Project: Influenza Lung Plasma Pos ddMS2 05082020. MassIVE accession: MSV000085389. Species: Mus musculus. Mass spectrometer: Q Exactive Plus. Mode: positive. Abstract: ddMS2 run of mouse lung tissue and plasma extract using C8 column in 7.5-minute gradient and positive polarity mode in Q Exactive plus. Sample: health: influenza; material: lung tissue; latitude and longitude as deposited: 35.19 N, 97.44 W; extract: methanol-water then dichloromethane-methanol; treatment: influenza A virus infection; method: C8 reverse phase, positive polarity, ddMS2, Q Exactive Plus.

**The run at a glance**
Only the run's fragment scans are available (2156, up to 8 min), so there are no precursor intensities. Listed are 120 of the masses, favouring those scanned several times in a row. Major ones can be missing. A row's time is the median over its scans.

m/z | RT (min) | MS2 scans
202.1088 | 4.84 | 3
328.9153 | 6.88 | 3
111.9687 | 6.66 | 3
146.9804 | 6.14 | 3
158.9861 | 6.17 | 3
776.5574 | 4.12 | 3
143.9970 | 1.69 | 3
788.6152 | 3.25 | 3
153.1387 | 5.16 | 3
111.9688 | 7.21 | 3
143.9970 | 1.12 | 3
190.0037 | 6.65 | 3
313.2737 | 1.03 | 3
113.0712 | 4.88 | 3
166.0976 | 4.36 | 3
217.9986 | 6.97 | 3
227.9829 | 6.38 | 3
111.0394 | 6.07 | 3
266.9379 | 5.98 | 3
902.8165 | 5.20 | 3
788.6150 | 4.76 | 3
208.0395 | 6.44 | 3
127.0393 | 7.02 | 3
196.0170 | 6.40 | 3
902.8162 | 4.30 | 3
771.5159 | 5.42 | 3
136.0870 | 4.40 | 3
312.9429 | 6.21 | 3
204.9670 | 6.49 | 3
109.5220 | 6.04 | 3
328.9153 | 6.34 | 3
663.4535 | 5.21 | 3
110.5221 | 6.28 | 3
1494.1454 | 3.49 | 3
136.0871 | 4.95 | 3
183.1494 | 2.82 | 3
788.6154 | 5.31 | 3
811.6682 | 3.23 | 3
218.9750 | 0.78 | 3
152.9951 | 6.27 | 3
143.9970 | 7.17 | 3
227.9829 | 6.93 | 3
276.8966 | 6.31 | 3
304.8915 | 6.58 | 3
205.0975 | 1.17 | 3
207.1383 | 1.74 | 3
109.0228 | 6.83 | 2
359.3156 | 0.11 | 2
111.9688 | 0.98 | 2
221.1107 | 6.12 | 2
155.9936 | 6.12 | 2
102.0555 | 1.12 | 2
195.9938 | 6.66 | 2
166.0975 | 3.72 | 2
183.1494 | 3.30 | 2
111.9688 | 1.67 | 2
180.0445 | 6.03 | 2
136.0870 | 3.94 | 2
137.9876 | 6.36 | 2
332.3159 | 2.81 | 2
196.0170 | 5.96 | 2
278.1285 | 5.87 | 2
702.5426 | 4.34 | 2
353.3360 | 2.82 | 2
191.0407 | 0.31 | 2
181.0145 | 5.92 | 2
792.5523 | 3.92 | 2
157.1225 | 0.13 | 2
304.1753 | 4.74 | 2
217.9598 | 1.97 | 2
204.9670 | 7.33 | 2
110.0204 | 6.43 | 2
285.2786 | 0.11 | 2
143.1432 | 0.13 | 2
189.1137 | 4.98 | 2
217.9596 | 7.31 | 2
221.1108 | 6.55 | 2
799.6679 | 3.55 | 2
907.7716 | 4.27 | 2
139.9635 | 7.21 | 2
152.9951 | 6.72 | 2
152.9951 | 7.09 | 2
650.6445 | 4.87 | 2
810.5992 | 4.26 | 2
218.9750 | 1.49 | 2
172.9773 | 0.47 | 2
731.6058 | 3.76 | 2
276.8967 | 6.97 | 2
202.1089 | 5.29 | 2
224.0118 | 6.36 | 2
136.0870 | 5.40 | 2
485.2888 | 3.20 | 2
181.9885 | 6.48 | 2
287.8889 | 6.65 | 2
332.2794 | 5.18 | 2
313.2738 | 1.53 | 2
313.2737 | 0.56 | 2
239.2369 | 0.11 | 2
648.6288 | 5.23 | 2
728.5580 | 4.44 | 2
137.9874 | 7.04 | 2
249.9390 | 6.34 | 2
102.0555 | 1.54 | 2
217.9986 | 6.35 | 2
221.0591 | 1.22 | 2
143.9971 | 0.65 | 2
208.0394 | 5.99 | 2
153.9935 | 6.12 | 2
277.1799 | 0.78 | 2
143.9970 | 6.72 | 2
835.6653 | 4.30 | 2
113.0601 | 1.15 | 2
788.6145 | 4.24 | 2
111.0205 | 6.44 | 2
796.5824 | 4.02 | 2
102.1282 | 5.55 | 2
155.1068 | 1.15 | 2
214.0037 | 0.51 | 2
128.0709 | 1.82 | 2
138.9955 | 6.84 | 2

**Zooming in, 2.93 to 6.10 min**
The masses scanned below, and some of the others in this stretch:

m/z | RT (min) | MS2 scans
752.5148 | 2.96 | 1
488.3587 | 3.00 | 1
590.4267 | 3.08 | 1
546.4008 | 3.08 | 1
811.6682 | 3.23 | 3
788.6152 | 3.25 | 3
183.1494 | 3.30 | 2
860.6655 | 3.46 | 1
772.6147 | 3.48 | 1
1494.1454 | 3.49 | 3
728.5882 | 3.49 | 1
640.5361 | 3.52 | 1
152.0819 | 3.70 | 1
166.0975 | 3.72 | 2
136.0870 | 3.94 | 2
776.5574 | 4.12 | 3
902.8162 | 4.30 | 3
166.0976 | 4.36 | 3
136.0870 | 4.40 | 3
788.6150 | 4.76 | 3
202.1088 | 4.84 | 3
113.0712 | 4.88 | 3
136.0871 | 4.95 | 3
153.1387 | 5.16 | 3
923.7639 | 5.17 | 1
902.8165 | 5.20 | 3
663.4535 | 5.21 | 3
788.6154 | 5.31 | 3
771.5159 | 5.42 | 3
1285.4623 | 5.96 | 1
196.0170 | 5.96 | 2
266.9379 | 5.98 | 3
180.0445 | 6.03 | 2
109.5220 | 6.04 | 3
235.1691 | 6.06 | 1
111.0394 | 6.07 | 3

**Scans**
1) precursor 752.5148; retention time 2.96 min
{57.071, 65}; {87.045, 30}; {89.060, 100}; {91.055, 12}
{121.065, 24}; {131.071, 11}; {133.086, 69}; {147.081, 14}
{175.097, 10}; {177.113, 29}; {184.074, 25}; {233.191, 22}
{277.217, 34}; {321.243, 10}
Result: C38H74NO13+; most likely C38H70O13 as [M+NH4]+. No structure assigned. Class: Benzene and substituted derivatives.
Candidates for C38H70O13 [M+NH4]+, with the chance of each:
CC(C)(C)CC(C)(C)c1ccc(OCCOCCOCCOCCOCCOCCOCCOCCOCCOCCOCCOCCO)cc1: 0.48
CCCCCCCCc1ccc(OCCOCCOCCOCCOCCOCCOCCOCCOCCOCCOCCOCCO)cc1: 0.09
not listed: 0.43
Assigned peaks:
m/z 57.071 C4H9+
m/z 87.045 C4H7O2+
m/z 89.060 C4H9O2+
m/z 91.055 C7H7+
m/z 121.065 C8H9O+
m/z 131.071 C6H11O3+
m/z 133.086 C6H13O3+
m/z 147.081 C10H11O+
m/z 175.097 C8H15O4+
m/z 177.113 C8H17O4+
m/z 233.191 C16H25O+
m/z 277.217 C18H29O2+
m/z 321.243 C20H33O3+

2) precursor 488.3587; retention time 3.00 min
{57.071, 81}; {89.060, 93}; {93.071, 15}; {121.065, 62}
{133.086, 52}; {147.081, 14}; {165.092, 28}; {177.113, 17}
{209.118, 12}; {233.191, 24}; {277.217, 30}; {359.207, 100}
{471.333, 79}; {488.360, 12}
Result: [M+NH4]+ of C26H46O7, probably CC(C)(C)CC(C)(C)c1ccc(OCCOCCOCCOCCOCCOCCO)cc1.
Candidates for C26H46O7 [M+NH4]+, with the chance of each:
CC(C)(C)CC(C)(C)c1ccc(OCCOCCOCCOCCOCCOCCO)cc1: 0.78
not listed: 0.22
Assigned peaks:
m/z 57.071 C4H9+
m/z 93.071 C7H9+
m/z 121.065 C8H9O+
m/z 147.081 C10H11O+
m/z 165.092 C10H13O2+
m/z 209.118 C12H17O3+
m/z 233.191 C16H25O+
m/z 359.207 C18H31O7+
m/z 471.333 C26H47O7+ (NH3 lost)
m/z 488.360 C26H50NO7+ precursor

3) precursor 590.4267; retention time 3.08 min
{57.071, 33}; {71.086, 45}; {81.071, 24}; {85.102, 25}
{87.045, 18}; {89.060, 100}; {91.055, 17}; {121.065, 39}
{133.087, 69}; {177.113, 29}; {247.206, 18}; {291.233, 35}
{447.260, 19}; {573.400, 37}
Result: The ion is C31H60NO9+.
Assigned peaks:
m/z 57.071 C4H9+
m/z 71.086 C5H11+
m/z 81.071 C6H9+
m/z 85.102 C6H13+
m/z 87.045 C4H7O2+
m/z 91.055 C7H7+
m/z 121.065 C8H9O+
m/z 291.233 C19H31O2+
m/z 447.260 C22H39O9+

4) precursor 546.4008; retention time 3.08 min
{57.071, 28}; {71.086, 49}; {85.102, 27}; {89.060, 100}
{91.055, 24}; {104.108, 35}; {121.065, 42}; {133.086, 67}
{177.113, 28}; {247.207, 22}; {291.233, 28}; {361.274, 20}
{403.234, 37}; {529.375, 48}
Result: The ion is C29H56NO8+.
Assigned peaks:
m/z 57.071 C4H9+
m/z 71.086 C5H11+
m/z 85.102 C6H13+
m/z 91.055 C7H7+
m/z 121.065 C8H9O+
m/z 247.207 C17H27O+
m/z 291.233 C19H31O2+
m/z 403.234 C20H35O8+
m/z 529.375 C29H53O8+ (NH3 lost)

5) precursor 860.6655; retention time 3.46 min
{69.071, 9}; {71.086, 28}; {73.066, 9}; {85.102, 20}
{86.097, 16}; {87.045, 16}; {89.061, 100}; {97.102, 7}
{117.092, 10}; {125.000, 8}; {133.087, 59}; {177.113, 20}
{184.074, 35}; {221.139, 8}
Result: Low-mass fragments fit 133.087 C6H13O3+, 117.092 C6H13O2+, 97.102 C7H13+, 89.061 C4H9O2+, 87.045 C4H7O2+, 86.097 C5H12N+, 85.102 C6H13+, 73.066 C4H9O+, 71.086 C5H11+, 69.071 C5H9+. Often a marker: 133.087 (polyethylene glycol unit), 89.061 (polyethylene glycol unit); isomers are possible.

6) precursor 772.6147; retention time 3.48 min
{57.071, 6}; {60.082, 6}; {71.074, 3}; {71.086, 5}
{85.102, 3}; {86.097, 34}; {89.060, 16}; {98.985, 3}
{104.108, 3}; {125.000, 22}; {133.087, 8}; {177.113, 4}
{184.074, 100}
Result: Low-mass fragments fit 133.087 C6H13O3+, 89.060 C4H9O2+, 86.097 C5H12N+, 71.086 C5H11+, 60.082 C3H10N+, 57.071 C4H9+. Often a marker: 89.060 (polyethylene glycol unit); isomers are possible.

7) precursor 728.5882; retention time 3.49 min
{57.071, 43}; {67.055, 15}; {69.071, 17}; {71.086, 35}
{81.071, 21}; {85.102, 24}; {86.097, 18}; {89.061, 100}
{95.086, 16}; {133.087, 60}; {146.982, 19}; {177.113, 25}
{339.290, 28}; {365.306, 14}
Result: C38H82NO11+; most likely C38H78O11 as [M+NH4]+. No structure assigned.
Candidates for C38H78O11 [M+NH4]+, with the chance of each:
CCCCCCCCCCCCCCCCCCOCCOCCOCCOCCOCCOCCOCCOCCOCCOCCO: 0.33
not listed: 0.67
Assigned peaks:
m/z 57.071 C4H9+
m/z 67.055 C5H7+
m/z 69.071 C5H9+
m/z 71.086 C5H11+
m/z 81.071 C6H9+
m/z 85.102 C6H13+
m/z 95.086 C7H11+
m/z 339.290 C21H39O3+
m/z 365.306 C23H41O3+

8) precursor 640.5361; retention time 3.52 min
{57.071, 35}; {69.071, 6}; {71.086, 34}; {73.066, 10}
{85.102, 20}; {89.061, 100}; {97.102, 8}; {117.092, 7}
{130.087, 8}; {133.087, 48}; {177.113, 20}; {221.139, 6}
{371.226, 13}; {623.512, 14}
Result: [M+NH4]+ of C34H70O9; a weak lead is CCCCCCCCCCCCCCCCCCOCCOCCOCCOCCOCCOCCOCCOCCO or something close to it.
Assigned peaks:
m/z 57.071 C4H9+
m/z 69.071 C5H9+
m/z 71.086 C5H11+
m/z 73.066 C4H9O+
m/z 85.102 C6H13+
m/z 97.102 C7H13+
m/z 117.092 C6H13O2+
m/z 623.512 C34H71O9+ (NH3 lost)

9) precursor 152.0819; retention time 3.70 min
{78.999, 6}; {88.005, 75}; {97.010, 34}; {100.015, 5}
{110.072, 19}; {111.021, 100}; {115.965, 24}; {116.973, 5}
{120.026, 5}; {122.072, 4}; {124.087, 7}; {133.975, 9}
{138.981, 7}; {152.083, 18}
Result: Ion formula probably C7H10N3O+. The call may need more than this one scan. Much of the strong signal is not assigned to this ion.

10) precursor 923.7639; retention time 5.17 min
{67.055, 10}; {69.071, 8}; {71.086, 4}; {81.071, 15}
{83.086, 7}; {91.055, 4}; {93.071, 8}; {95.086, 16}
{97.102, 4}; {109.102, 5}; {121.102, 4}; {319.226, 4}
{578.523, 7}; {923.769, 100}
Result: Ion formula probably C57H104NaO7+.
Assigned peaks:
m/z 67.055 C5H7+
m/z 69.071 C5H9+
m/z 71.086 C5H11+
m/z 81.071 C6H9+
m/z 83.086 C6H11+
m/z 91.055 C7H7+
m/z 93.071 C7H9+
m/z 95.086 C7H11+
m/z 97.102 C7H13+
m/z 109.102 C8H13+
m/z 121.102 C9H13+
m/z 319.226 C18H32NaO3+
m/z 923.769 C57H104NaO7+ precursor

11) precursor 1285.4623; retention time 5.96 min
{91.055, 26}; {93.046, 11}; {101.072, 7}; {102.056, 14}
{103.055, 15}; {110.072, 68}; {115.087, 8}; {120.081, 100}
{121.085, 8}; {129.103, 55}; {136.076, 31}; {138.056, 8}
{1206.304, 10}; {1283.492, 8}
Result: Low-mass fragments fit 138.056 C7H8NO2+, 136.076 C8H10NO+, 129.103 C6H13N2O+, 120.081 C8H10N+, 115.087 C5H11N2O+, 110.072 C5H8N3+, 103.055 C8H7+, 102.056 C4H8NO2+, 101.072 C4H9N2O+, 93.046 C5H5N2+, 91.055 C7H7+. Often a marker: 136.076 (tyrosine immonium), 120.081 (phenylalanine immonium), 110.072 (histidine immonium); isomers are possible.

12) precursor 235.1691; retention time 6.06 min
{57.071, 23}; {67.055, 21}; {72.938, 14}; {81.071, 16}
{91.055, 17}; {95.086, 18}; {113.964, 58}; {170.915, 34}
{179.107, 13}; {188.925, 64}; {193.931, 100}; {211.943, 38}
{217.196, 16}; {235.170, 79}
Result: C15H23O2+; most likely C15H22O2 as [M+H]+. No structure assigned. Much of the strong signal is not assigned to this ion.

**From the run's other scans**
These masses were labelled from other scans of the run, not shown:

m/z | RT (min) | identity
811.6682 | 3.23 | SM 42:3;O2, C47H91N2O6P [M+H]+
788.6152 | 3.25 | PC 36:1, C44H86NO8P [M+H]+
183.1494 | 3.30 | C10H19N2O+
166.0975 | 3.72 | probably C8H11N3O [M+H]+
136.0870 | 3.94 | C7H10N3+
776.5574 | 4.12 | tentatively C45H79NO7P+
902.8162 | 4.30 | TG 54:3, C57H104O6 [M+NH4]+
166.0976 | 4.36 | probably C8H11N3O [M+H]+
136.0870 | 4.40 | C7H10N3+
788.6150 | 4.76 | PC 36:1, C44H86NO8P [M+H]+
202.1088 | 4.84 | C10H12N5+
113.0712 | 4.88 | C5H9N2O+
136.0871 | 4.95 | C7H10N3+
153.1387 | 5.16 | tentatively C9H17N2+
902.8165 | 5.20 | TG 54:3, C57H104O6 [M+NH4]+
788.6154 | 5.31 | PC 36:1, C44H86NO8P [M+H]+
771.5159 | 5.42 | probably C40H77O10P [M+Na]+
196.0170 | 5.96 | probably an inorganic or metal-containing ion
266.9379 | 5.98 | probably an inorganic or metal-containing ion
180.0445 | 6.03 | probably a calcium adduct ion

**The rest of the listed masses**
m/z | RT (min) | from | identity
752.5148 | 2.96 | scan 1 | probably C38H70O13 [M+NH4]+, in a PEG-type series, so probably a contaminant
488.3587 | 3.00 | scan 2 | likely CC(C)(C)CC(C)(C)c1ccc(OCCOCCOCCOCCOCCOCCO)cc1, C26H46O7 [M+NH4]+, usually a lab contaminant
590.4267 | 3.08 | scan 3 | C31H60NO9+
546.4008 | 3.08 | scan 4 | C29H56NO8+
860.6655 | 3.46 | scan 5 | unknown
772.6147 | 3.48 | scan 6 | unknown
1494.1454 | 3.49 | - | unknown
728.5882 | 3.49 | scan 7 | probably C38H78O11 [M+NH4]+
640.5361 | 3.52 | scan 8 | tentatively CCCCCCCCCCCCCCCCCCOCCOCCOCCOCCOCCOCCOCCOCCO or an isomer, C34H70O9 [M+NH4]+, usually a lab contaminant
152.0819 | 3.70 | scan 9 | tentatively C7H10N3O+ (the spectrum may be mixed)
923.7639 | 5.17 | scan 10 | tentatively C57H104NaO7+
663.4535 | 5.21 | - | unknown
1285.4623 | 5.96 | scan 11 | unknown
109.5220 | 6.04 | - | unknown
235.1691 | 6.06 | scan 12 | probably C15H22O2 [M+H]+ (the spectrum may be mixed)
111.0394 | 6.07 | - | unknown